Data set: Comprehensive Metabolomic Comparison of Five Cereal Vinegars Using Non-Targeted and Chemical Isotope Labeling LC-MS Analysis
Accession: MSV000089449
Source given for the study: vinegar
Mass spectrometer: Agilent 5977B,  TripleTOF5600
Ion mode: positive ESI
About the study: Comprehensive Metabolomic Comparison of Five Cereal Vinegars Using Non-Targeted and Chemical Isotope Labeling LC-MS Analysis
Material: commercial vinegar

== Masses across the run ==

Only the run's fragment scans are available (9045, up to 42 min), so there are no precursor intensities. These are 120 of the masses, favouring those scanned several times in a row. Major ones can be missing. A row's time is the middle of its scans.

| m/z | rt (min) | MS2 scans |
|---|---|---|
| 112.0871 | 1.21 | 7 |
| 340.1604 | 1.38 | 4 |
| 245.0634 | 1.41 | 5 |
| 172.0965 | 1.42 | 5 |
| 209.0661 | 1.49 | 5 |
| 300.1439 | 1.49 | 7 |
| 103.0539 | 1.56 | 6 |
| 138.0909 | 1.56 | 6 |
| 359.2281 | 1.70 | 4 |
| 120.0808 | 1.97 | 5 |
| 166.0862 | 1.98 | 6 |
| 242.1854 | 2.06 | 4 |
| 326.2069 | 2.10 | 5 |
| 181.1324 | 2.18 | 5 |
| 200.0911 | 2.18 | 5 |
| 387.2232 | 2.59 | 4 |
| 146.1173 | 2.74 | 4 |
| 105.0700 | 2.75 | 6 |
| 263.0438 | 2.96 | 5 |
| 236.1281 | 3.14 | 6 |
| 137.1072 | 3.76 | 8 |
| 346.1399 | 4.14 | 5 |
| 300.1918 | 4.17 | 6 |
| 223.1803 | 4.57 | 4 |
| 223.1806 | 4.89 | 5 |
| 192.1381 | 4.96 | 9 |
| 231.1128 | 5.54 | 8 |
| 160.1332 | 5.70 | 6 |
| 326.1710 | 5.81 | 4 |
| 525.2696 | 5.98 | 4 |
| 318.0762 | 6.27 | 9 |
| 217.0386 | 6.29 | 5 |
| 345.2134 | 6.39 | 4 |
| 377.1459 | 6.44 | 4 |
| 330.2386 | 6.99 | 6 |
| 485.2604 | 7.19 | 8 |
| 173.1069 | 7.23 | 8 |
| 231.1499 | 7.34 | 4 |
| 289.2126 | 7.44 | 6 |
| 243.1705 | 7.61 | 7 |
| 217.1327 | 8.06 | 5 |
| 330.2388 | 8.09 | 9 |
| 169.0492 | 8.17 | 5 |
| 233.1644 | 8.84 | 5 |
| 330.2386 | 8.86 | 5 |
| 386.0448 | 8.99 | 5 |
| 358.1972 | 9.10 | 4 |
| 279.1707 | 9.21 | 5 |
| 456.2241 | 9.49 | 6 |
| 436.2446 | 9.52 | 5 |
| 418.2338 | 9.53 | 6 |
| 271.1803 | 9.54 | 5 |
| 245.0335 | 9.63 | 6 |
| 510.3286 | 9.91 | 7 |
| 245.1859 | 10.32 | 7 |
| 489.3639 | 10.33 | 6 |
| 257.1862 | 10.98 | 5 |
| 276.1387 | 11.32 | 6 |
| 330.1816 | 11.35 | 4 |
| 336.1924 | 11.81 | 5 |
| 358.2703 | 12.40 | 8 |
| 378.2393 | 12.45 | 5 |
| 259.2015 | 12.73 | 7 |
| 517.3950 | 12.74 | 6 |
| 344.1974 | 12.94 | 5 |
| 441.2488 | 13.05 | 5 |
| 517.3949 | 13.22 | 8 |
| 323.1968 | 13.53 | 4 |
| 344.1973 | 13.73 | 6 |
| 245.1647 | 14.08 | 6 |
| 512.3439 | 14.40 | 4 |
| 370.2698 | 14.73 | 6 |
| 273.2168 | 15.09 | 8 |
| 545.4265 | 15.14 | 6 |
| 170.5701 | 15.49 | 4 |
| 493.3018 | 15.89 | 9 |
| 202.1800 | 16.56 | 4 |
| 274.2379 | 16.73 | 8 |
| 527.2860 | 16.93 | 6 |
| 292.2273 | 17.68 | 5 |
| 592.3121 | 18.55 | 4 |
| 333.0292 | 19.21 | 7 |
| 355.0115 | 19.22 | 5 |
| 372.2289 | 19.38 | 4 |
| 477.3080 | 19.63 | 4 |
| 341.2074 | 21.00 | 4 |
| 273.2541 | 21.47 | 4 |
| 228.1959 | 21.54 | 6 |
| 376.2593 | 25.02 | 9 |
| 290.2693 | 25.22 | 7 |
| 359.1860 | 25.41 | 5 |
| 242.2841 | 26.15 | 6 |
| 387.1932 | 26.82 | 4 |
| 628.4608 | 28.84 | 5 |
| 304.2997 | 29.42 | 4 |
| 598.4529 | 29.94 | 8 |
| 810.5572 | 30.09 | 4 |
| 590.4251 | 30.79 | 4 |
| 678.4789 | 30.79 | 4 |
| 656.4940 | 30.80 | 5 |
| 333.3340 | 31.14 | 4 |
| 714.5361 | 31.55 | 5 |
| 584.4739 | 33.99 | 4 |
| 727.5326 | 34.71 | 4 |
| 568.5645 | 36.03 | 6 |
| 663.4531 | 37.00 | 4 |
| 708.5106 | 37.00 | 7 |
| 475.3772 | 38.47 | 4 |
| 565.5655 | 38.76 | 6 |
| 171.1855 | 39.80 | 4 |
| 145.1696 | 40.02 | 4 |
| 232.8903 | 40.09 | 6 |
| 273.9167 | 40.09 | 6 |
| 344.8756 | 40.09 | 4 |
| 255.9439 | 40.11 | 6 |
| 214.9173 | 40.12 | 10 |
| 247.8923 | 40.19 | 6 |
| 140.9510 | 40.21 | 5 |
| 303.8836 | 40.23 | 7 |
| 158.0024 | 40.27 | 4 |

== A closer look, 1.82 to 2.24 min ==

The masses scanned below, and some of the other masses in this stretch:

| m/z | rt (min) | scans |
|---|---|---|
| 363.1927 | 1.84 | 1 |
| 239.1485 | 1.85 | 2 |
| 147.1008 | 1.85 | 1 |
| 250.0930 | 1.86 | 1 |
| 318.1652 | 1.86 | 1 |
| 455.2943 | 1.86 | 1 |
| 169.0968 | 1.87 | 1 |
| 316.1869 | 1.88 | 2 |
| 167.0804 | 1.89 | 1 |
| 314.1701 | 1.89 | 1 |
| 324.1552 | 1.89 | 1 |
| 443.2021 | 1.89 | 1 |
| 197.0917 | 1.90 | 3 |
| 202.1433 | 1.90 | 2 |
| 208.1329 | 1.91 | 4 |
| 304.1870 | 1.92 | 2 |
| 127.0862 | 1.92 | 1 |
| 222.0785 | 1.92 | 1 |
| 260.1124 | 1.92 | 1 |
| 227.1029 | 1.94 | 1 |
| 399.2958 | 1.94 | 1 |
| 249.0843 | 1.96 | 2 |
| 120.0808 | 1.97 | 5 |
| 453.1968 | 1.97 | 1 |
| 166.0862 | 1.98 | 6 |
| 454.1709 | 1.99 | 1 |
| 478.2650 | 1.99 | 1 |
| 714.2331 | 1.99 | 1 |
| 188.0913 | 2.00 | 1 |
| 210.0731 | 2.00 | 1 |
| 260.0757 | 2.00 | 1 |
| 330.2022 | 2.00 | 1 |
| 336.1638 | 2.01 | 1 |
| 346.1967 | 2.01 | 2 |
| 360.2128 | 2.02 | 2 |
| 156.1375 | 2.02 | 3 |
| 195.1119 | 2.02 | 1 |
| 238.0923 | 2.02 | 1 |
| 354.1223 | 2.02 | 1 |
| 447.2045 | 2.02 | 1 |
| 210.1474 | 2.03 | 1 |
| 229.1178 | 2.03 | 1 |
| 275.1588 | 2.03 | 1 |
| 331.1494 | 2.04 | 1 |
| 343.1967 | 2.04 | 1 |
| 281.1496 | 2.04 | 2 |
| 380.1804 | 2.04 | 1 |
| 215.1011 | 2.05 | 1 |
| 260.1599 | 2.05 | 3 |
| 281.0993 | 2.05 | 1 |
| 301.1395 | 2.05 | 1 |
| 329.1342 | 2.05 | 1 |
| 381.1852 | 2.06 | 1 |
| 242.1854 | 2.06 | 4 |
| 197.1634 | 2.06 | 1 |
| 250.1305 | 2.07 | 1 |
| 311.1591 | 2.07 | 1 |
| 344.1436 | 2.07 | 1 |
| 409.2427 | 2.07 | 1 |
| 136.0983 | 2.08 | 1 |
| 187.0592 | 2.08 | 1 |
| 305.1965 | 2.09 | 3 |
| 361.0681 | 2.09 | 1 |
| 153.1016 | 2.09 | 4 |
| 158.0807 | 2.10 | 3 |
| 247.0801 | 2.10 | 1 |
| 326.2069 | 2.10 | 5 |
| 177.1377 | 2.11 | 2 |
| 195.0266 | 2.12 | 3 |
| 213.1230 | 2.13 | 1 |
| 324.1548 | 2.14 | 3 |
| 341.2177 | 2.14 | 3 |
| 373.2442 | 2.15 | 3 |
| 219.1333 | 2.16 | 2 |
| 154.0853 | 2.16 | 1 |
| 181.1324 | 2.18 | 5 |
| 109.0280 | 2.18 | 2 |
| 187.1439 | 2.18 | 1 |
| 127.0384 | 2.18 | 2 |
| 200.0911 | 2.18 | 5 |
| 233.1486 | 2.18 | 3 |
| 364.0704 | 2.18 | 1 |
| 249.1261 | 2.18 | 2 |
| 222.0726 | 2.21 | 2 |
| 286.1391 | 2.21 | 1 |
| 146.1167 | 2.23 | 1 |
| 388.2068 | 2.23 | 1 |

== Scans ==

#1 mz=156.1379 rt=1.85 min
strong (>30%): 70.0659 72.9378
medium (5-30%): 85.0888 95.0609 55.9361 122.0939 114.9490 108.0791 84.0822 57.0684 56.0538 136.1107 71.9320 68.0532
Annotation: Ion C9H18NO+, likely [M+H]+ of C9H17NO; structure open.

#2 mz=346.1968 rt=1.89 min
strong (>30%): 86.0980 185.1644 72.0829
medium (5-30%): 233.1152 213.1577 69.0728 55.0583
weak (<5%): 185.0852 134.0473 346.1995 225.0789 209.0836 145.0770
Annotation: Composition C15H28N3O6+; not identified further. This scan alone may not settle the call. Much of the strong signal is not assigned to this ion.

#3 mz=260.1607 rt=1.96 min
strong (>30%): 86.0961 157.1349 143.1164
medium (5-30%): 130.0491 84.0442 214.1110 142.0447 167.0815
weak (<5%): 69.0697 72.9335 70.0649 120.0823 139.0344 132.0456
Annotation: Ion C11H22N3O4+, likely [M+H]+ of C11H21N3O4; structure open. Likely class: Carboxylic acids and derivatives.
Ranked candidates for C11H21N3O4 [M+H]+: Ala-Leu-Gly, CC(C)CC(NC(=O)C(C)N)C(=O)NCC(=O)O, p=0.17; Gly-Ile-Ala, CCC(C)C(NC(=O)CN)C(=O)NC(C)C(=O)O, p=0.06; leucyl-glutamine, CC(C)CC(N)C(=O)NC(CCC(N)=O)C(=O)O, p=0.04; other, p=0.73
Peak formulas, by exact mass: m/z 69.0697 C5H9+; m/z 84.0442 C4H6NO+; m/z 86.0961 C5H12N+; m/z 130.0491 C5H8NO3+; m/z 157.1349 C8H17N2O+; m/z 167.0815 C8H11N2O2+

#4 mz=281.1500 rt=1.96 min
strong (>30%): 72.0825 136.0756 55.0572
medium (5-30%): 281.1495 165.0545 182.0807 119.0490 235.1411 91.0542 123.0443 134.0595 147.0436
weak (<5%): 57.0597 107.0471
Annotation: Neutral formula C14H20N2O4 ([M+H]+); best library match Val-Tyr, SMILES CC(C)C(N)C(=O)NC(Cc1ccc(O)cc1)C(=O)O. Compound class: Organic acids and derivatives > Carboxylic acids and derivatives.
Peak formulas, by exact mass: m/z 91.0542 C7H7+ benzyl/tropylium; m/z 119.0490 C8H7O+; m/z 123.0443 C7H7O2+; m/z 136.0756 C8H10NO+ tyrosine immonium; m/z 147.0436 C9H7O2+; m/z 165.0545 C9H9O3+; m/z 182.0807 C9H12NO3+ (C5H9NO lost); m/z 281.1495 C14H21N2O4+ precursor

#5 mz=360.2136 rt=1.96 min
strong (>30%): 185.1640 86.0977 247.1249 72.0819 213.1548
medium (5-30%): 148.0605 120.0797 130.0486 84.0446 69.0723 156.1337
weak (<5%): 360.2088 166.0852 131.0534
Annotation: Ion C16H30N3O6+, likely [M+H]+ of C16H29N3O6; structure open. Likely class: Polypeptides.
Ranked candidates for C16H29N3O6 [M+H]+: Ile-Val-Glu, CCC(C)C(N)C(=O)NC(C(=O)NC(CCC(=O)O)C(=O)O)C(C)C, p=0.48; Leu-Val-Glu, CC(C)CC(N)C(=O)NC(C(=O)NC(CCC(=O)O)C(=O)O)C(C)C, p=0.06; Val-Ile-Glu, CCC(C)C(NC(=O)C(N)C(C)C)C(=O)NC(CCC(=O)O)C(=O)O, p=0.04; other, p=0.42
Peak formulas, by exact mass: m/z 72.0819 C4H10N+; m/z 84.0446 C4H6NO+; m/z 86.0977 C5H12N+; m/z 148.0605 C5H10NO4+; m/z 185.1640 C10H21N2O+

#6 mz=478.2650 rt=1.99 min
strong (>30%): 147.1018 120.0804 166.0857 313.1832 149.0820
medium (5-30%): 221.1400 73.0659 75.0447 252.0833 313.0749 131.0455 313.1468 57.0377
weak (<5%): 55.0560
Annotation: By mass alone: 120.0804 C8H10N+, 75.0447 C3H7O2+, 73.0659 C4H9O+. Commonly read as 120.0804 (phenylalanine immonium), though other structures fit.

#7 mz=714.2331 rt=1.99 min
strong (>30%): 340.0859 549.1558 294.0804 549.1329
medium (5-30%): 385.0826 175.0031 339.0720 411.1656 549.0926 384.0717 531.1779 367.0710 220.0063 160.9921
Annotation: Candidate ion formulas, none certain: C30H40N3O17+ 0.09.

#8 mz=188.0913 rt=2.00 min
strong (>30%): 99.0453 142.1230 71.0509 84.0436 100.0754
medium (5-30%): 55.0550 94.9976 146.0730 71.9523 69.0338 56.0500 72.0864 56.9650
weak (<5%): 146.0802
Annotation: Ion C8H14NO4+, likely [M+H]+ of C8H13NO4; structure open.
Peak formulas, by exact mass: m/z 55.0550 C4H7+; m/z 56.0500 C3H6N+; m/z 69.0338 C4H5O+; m/z 84.0436 C4H6NO+; m/z 99.0453 C5H7O2+ (C3H7NO2 lost); m/z 100.0754 C5H10NO+ (C3H4O3 lost)

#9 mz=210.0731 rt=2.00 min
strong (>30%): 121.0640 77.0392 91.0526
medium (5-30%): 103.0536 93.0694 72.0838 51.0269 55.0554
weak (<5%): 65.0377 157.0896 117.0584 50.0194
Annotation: Elutes with scan 8, and the two masses fit one molecule, C8H13NO4, as [M+H]+ there and [M+Na]+ here. The ion is then C8H13NNaO4+.
Peak formulas, by exact mass: m/z 55.0554 C4H7+; m/z 77.0392 C6H5+; m/z 93.0694 C7H9+; m/z 103.0536 C8H7+; m/z 121.0640 C8H9O+

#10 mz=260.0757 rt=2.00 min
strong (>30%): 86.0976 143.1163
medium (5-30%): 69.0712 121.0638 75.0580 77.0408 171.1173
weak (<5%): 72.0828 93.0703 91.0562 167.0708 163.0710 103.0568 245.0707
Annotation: Composition C9H11N5NaO3+; not identified further. Another ion of the same compound would help confirm this. Much of the strong signal is not assigned to this ion.

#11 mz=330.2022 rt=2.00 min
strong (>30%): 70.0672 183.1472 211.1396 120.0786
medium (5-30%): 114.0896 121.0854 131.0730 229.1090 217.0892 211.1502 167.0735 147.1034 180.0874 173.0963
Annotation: Best ion formula, uncertain: C15H28N3O5+.

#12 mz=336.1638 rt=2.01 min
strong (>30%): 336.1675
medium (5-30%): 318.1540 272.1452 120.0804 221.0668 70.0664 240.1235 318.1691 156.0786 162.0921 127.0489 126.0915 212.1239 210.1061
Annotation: Precursor loses H2O to 318.1540. By mass alone: 120.0804 C8H10N+. Commonly read as 120.0804 (phenylalanine immonium), though other structures fit.

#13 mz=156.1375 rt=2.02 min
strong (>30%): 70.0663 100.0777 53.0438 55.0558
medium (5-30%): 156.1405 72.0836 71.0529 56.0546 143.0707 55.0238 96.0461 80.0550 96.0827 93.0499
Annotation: Ion C9H18NO+, likely [M+H]+ of C9H17NO; structure open. Much of the strong signal is not assigned to this ion.

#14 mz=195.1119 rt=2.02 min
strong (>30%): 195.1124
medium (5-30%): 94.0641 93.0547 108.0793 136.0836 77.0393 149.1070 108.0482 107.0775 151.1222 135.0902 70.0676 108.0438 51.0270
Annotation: Ion C10H15N2O2+, likely [M+H]+ of C10H14N2O2; structure open.

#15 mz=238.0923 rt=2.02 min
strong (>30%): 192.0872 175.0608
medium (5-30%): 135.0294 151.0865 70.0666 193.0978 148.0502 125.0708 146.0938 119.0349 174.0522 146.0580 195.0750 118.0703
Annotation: Best ion formula, uncertain: C9H12N5O3+.
Peak formulas, by exact mass: m/z 119.0349 C5H3N4+; m/z 125.0708 C6H9N2O+; m/z 135.0294 C5H3N4O+; m/z 148.0502 C7H6N3O+ (C2H6N2O2 lost); m/z 151.0865 C8H11N2O+ (CHN3O2 lost); m/z 175.0608 C8H7N4O+ (CH5NO2 lost); m/z 192.0872 C8H10N5O+ (CH2O2 lost)

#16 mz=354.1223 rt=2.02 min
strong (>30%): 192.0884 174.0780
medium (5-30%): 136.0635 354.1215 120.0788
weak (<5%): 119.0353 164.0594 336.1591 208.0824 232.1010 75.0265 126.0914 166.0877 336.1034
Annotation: Best ion formula, uncertain: C14H20N5O4S+.
Peak formulas, by exact mass: m/z 136.0635 C7H8N2O+•; m/z 174.0780 C8H8N5+; m/z 192.0884 C8H10N5O+; m/z 354.1215 C14H20N5O4S+ precursor

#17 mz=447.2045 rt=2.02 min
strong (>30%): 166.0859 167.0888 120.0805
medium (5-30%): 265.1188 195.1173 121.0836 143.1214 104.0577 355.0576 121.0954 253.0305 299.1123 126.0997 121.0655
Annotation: By mass alone: 121.0655 C8H9O+, 120.0805 C8H10N+. Commonly read as 120.0805 (phenylalanine immonium), though other structures fit.

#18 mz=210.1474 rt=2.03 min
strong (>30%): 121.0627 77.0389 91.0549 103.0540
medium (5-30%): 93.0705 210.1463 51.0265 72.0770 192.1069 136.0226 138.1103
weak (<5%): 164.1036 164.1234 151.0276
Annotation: Composition C12H20NO2+; not identified further.
Peak formulas, by exact mass: m/z 77.0389 C6H5+; m/z 91.0549 C7H7+; m/z 93.0705 C7H9+; m/z 103.0540 C8H7+

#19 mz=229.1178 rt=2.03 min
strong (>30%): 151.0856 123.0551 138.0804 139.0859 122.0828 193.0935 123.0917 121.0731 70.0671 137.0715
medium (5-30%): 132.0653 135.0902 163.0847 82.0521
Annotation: Ion C10H17N2O4+, likely [M+H]+ of C10H16N2O4; structure open. Likely class: Diazines.
Ranked candidates for C10H16N2O4 [M+H]+: 1-(5-ethylpyrazin-2-yl)butane-1,2,3,4-tetrol, CCc1cnc(C(O)C(O)C(O)CO)cn1, p=0.18; 1-(6-ethylpyrazin-2-yl)butane-1,2,3,4-tetrol, CCc1cncc(C(O)C(O)C(O)CO)n1, p=0.14; 1-(5,6-dimethylpyrazin-2-yl)butane-1,2,3,4-tetrol, Cc1ncc(C(O)C(O)C(O)CO)nc1C, p=0.04; other, p=0.64
Peak formulas, by exact mass: m/z 123.0551 C6H7N2O+; m/z 123.0917 C7H11N2+; m/z 132.0653 C5H10NO3+ (C5H7NO lost); m/z 137.0715 C7H9N2O+ (C3H8O3 lost); m/z 139.0859 C7H11N2O+ (C3H6O3 lost)

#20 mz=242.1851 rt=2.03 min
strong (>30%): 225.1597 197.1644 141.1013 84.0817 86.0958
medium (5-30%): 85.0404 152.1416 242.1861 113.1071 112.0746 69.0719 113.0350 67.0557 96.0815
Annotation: Ion C12H24N3O2+, likely [M+H]+ of C12H23N3O2; structure open.
Ranked candidates for C12H23N3O2 [M+H]+: 3-(4-aminobutyl)-6-(2-methylpropyl)piperazine-2,5-dione, CC(C)CC1NC(=O)C(CCCCN)NC1=O, p=0.40; 3-(4-aminobutyl)-6-[(2S)-butan-2-yl]piperazine-2,5-dione, CCC(C)C1NC(=O)C(CCCCN)NC1=O (in silico), p=0.10; other, p=0.50
Peak formulas, by exact mass: m/z 84.0817 C5H10N+; m/z 85.0404 C3H5N2O+; m/z 86.0958 C5H12N+; m/z 96.0815 C6H10N+; m/z 113.0350 C4H5N2O2+; m/z 113.1071 C6H13N2+; m/z 197.1644 C11H21N2O+ (CH3NO lost); m/z 225.1597 C12H21N2O2+ (NH3 lost); m/z 242.1861 C12H24N3O2+ precursor

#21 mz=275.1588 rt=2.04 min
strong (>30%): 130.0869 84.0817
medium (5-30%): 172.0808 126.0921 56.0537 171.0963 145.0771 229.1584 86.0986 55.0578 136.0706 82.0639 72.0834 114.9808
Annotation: Candidate ion formulas, none certain: C12H23N2O5+ 0.58. Top candidate: [M+H]+ of C12H22N2O5. If C12H23N2O5+: fragments: 145.0771 C9H9N2+, 130.0869 C6H12NO2+, 126.0921 C7H12NO+, 84.0817 C5H10N+.

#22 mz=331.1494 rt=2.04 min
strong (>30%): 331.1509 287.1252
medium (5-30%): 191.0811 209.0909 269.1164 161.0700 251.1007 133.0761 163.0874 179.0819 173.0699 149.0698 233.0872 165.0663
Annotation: Ion C14H23N2O7+, likely [M+H]+ of C14H22N2O7; structure open.
Ranked candidates for C14H22N2O7 [M+H]+: Nc1cc(NCC(=O)C(O)C(O)C(O)CO)ccc1OCCO (in silico), p=0.10; other, p=0.90
Peak formulas, by exact mass: m/z 133.0761 C8H9N2+; m/z 163.0874 C9H11N2O+; m/z 165.0663 C8H9N2O2+; m/z 179.0819 C9H11N2O2+; m/z 287.1252 C12H19N2O6+ (C2H4O lost); m/z 331.1509 C14H23N2O7+ precursor

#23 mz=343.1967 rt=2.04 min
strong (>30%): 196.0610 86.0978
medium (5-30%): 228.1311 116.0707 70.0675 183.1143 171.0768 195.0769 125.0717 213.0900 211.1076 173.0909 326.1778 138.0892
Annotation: Ion C15H27N4O5+, likely [M+H]+ of C15H26N4O5; structure open. Likely class: Polypeptides.
Ranked candidates for C15H26N4O5 [M+H]+: Leu-Asn-Pro, CC(C)CC(N)C(=O)NC(CC(N)=O)C(=O)N1CCCC1C(=O)O, p=0.53; Ile-Asn-Pro, CCC(C)C(N)C(=O)NC(CC(N)=O)C(=O)N1CCCC1C(=O)O, p=0.08; other, p=0.39
Peak formulas, by exact mass: m/z 116.0707 C5H10NO2+; m/z 125.0717 C6H9N2O+; m/z 171.0768 C7H11N2O3+; m/z 183.1143 C9H15N2O2+; m/z 195.0769 C9H11N2O3+; m/z 196.0610 C9H10NO4+; m/z 211.1076 C10H15N2O3+

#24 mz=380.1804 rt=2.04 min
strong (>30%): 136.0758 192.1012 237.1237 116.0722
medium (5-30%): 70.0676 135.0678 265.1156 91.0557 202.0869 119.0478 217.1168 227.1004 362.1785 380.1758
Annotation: Tentatively Tyr-Thr-Pro, CC(O)C(NC(=O)C(N)Cc1ccc(O)cc1)C(=O)N1CCCC1C(=O)O or a related isomer (C18H25N3O6, [M+H]+). Likely class: Carboxylic acids and derivatives.
Peak formulas, by exact mass: m/z 119.0478 C6H5N3+•; m/z 135.0678 C8H9NO+•; m/z 136.0758 C8H10NO+; m/z 192.1012 C11H14NO2+; m/z 202.0869 C12H12NO2+; m/z 237.1237 C12H17N2O3+

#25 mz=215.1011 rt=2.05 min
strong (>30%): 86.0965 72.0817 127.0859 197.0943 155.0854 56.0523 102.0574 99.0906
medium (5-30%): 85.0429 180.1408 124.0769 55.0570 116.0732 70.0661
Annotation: Composition C9H15N2O4+; not identified further. This scan alone may not settle the call.

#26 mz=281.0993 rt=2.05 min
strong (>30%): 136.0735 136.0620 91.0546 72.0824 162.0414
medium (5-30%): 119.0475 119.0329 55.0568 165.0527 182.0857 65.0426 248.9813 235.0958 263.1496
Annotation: Best ion formula, uncertain: C10H13N6O4+.
Ranked candidates for C10H12N6O4 [M+H]+: 3-hydroxy-2-(7H-purin-6-ylcarbamoylamino)butanoic acid, CC(O)C(NC(=O)Nc1ncnc2nc[nH]c12)C(=O)O, p=0.44; other, p=0.56
Peak formulas, by exact mass: m/z 119.0475 C6H5N3+•; m/z 136.0620 C5H6N5+; m/z 162.0414 C6H4N5O+; m/z 235.0958 C9H11N6O2+ (CH2O2 lost)

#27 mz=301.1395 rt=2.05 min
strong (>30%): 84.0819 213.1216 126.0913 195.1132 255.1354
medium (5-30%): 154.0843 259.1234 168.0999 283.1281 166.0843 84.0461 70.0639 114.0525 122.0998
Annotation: Ion C13H21N2O6+, likely [M+H]+ of C13H20N2O6; structure open. Likely class: Carboxylic acids and derivatives.
Peak formulas, by exact mass: m/z 84.0819 C5H10N+; m/z 126.0913 C7H12NO+; m/z 195.1132 C10H15N2O2+; m/z 255.1354 C12H19N2O4+ (CH2O2 lost); m/z 283.1281 C13H19N2O5+ (H2O lost)

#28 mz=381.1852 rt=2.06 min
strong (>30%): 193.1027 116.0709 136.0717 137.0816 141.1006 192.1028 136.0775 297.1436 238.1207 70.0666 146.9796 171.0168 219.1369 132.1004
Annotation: Tentatively Tyr-Thr-Pro, CC(O)C(NC(=O)C(N)Cc1ccc(O)cc1)C(=O)N1CCCC1C(=O)O or a related isomer (C18H25N3O6, [M+H]+). Likely class: Carboxylic acids and derivatives. The selected precursor is its M+1 isotope peak.

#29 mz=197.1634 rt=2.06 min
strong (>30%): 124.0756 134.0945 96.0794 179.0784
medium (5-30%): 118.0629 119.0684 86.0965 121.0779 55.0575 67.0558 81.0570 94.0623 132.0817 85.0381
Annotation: By mass alone: 86.0965 C5H12N+. Commonly read as 86.0965 (leucine or isoleucine immonium), though other structures fit.

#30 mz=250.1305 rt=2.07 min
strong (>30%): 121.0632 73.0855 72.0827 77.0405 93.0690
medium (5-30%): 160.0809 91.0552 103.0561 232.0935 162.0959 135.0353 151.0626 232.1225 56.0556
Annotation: By mass alone: 91.0552 C7H7+. Commonly read as 91.0552 (benzyl or tropylium), though other structures fit.

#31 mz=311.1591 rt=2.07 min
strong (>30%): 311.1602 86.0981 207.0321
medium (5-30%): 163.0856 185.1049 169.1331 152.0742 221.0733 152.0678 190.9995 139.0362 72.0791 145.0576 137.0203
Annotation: Best ion formula, uncertain: C15H23N2O5+. This scan alone may not settle the call.

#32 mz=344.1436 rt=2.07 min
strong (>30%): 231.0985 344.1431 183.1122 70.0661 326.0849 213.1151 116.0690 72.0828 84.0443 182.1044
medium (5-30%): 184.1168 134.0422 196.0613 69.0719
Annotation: By mass alone: 84.0443 C4H6NO+, 70.0661 C4H8N+. Commonly read as 84.0443 (glutamate or glutamine fragment), 70.0661 (proline immonium), though other structures fit.

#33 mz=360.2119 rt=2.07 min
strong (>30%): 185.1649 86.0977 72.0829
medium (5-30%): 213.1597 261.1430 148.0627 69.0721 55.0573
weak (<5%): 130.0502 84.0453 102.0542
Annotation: Ion C16H30N3O6+, likely [M+H]+ of C16H29N3O6; structure open. Likely class: Polypeptides.
Ranked candidates for C16H29N3O6 [M+H]+: Ile-Val-Glu, CCC(C)C(N)C(=O)NC(C(=O)NC(CCC(=O)O)C(=O)O)C(C)C, p=0.48; Leu-Val-Glu, CC(C)CC(N)C(=O)NC(C(=O)NC(CCC(=O)O)C(=O)O)C(C)C, p=0.06; Val-Ile-Glu, CCC(C)C(NC(=O)C(N)C(C)C)C(=O)NC(CCC(=O)O)C(=O)O, p=0.04; other, p=0.42
Peak formulas, by exact mass: m/z 86.0977 C5H12N+; m/z 130.0502 C5H8NO3+; m/z 148.0627 C8H8N2O+•; m/z 185.1649 C10H21N2O+; m/z 213.1597 C11H21N2O2+

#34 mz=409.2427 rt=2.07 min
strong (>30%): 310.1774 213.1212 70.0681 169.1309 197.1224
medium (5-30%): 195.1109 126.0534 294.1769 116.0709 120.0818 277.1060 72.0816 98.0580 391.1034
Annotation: Ion C20H33N4O5+, likely [M+H]+ of C20H32N4O5; structure open. Likely class: Polypeptides.
Ranked candidates for C20H32N4O5 [M+H]+: CC(C)C(N)C(=O)N1CCCC1C(=O)N1CCCC1C(=O)N1CCCC1C(=O)O (in silico), p=0.22; other, p=0.78
Peak formulas, by exact mass: m/z 72.0816 C4H10N+; m/z 116.0709 C5H10NO2+; m/z 120.0818 C8H10N+; m/z 126.0534 C4H6N4O+•; m/z 213.1212 C5H17N4O5+; m/z 310.1774 C15H24N3O4+ (C5H9NO lost)

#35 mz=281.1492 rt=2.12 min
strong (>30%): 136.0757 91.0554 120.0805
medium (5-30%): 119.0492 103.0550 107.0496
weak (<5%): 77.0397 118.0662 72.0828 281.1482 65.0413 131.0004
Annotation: [M+H]+ of C14H20N2O4: Tyrosyl-Valine, CC(C)C(NC(=O)C(N)Cc1ccc(O)cc1)C(=O)O, or an isomer much like it. Likely class: Carboxylic acids and derivatives.
Ranked candidates for C14H20N2O4 [M+H]+: Tyrosyl-Valine, CC(C)C(NC(=O)C(N)Cc1ccc(O)cc1)C(=O)O, p=0.48; other, p=0.52
Peak formulas, by exact mass: m/z 91.0554 C7H7+; m/z 103.0550 C8H7+; m/z 107.0496 C7H7O+; m/z 119.0492 C8H7O+; m/z 120.0805 C8H10N+; m/z 136.0757 C8H10NO+; m/z 281.1482 C14H21N2O4+ precursor

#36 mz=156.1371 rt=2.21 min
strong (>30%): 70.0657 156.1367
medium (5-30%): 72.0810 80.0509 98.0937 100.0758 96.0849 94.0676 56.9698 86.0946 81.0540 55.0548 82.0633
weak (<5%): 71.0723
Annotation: Composition C9H18NO+; not identified further. Possibly formed in the source.
Peak formulas, by exact mass: m/z 55.0548 C4H7+; m/z 70.0657 C4H8N+ (C5H10O lost); m/z 72.0810 C4H10N+ (C5H8O lost); m/z 100.0758 C5H10NO+ (C4H8 lost); m/z 156.1367 C9H18NO+ precursor

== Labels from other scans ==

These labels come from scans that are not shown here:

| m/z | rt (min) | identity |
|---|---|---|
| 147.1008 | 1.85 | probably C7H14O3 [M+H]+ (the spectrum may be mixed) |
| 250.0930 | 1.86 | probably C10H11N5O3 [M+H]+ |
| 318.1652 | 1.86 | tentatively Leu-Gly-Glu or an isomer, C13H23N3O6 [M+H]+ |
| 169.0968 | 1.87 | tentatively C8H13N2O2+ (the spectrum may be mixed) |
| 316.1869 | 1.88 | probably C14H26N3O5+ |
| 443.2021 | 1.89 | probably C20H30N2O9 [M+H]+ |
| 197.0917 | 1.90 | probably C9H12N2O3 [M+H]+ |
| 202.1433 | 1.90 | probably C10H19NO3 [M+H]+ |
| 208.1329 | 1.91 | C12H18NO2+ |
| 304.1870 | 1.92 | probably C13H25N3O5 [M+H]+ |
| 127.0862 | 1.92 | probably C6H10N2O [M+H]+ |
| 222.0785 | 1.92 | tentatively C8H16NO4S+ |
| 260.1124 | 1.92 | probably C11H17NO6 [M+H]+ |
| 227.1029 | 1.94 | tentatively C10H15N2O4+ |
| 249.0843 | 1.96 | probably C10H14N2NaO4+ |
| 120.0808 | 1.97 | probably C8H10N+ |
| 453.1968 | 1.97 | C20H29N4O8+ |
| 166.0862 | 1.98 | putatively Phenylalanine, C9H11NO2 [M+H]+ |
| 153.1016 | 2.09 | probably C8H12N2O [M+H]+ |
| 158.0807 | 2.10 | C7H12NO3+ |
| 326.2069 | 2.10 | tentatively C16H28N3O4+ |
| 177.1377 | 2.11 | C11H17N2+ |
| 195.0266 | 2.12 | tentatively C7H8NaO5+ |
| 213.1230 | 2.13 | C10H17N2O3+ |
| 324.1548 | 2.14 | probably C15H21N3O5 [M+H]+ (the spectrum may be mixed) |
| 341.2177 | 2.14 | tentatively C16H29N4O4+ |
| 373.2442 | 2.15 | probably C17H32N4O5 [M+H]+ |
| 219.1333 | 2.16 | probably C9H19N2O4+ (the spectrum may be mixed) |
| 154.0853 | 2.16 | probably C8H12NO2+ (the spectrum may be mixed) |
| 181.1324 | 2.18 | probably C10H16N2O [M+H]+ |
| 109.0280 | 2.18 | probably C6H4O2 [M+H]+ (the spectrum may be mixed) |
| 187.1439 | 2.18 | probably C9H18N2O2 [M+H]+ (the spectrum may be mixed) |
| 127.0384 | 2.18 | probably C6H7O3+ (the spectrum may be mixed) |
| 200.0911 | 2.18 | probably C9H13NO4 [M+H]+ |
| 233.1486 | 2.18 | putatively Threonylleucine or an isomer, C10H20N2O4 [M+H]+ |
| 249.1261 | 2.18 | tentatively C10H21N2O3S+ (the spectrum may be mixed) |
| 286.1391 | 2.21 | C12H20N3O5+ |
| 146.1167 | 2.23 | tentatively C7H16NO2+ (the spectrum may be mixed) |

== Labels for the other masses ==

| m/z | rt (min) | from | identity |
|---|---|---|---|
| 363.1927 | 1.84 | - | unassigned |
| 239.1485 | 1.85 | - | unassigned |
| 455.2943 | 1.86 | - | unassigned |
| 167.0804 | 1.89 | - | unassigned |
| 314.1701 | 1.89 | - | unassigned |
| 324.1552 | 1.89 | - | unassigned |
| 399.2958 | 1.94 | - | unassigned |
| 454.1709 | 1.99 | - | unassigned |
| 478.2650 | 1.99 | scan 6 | unassigned |
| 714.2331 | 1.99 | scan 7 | unassigned |
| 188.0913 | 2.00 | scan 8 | probably C8H13NO4 [M+H]+ |
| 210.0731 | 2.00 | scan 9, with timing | probably [M+Na]+ of the molecule that gives 188.0913 (C8H13NO4) |
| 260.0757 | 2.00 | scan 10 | probably C9H11N5NaO3+ (the spectrum may be mixed) |
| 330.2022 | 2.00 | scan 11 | tentatively C15H28N3O5+ |
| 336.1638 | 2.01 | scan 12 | unassigned |
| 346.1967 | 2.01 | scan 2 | probably C15H28N3O6+ (the spectrum may be mixed) |
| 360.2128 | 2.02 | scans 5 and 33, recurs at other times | probably C16H29N3O6 [M+H]+ (perhaps background, or a peak's tail) |
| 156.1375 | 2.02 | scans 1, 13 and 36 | probably C9H17NO [M+H]+ |
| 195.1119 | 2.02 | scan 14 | probably C10H14N2O2 [M+H]+ |
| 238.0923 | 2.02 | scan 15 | tentatively C9H12N5O3+ |
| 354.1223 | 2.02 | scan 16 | tentatively C14H20N5O4S+ |
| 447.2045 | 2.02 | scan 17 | unassigned |
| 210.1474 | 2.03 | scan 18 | C12H20NO2+ |
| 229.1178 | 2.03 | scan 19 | probably C10H16N2O4 [M+H]+ |
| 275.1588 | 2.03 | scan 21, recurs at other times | unassigned (perhaps background, or a peak's tail) |
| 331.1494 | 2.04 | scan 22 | probably C14H22N2O7 [M+H]+ |
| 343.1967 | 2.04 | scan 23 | probably C15H26N4O5 [M+H]+ |
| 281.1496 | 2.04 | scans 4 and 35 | putatively Val-Tyr, C14H20N2O4 [M+H]+ |
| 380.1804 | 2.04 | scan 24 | tentatively Tyr-Thr-Pro or an isomer, C18H25N3O6 [M+H]+ |
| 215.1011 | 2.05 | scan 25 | probably C9H15N2O4+ |
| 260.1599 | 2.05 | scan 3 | probably C11H21N3O4 [M+H]+ |
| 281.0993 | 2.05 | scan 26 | tentatively C10H13N6O4+ |
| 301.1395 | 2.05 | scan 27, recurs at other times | probably C13H20N2O6 [M+H]+ (perhaps background, or a peak's tail) |
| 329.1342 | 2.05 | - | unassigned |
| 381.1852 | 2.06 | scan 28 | perhaps an isotope peak of C18H26N3O6+ |
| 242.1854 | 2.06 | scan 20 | probably C12H23N3O2 [M+H]+ |
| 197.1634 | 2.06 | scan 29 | unassigned |
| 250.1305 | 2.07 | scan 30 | unassigned |
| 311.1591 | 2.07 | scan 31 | tentatively C15H23N2O5+ |
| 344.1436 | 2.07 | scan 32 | unassigned |
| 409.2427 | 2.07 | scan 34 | probably C20H32N4O5 [M+H]+ |
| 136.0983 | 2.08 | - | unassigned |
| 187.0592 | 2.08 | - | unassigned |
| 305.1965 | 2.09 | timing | probably [2M+H]+ of the molecule that gives 153.1016 (C8H12N2O) |
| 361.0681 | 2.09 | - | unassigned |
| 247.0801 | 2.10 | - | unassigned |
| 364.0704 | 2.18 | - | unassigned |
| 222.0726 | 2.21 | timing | probably [M+Na]+ of the molecule that gives 200.0911 (C9H13NO4) |
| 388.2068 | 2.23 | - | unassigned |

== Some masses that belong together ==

- At 2.00 min, 2 masses probably come from one molecule, C8H13NO4: 188.0913 [M+H]+ and 210.0731 [M+Na]+.
- At 2.09 min, 2 masses probably come from one molecule, C8H12N2O: 153.1016 [M+H]+ and 305.1965 [2M+H]+.
- At 2.18 min, 2 masses probably come from one molecule, C9H13NO4: 200.0911 [M+H]+ and 222.0726 [M+Na]+.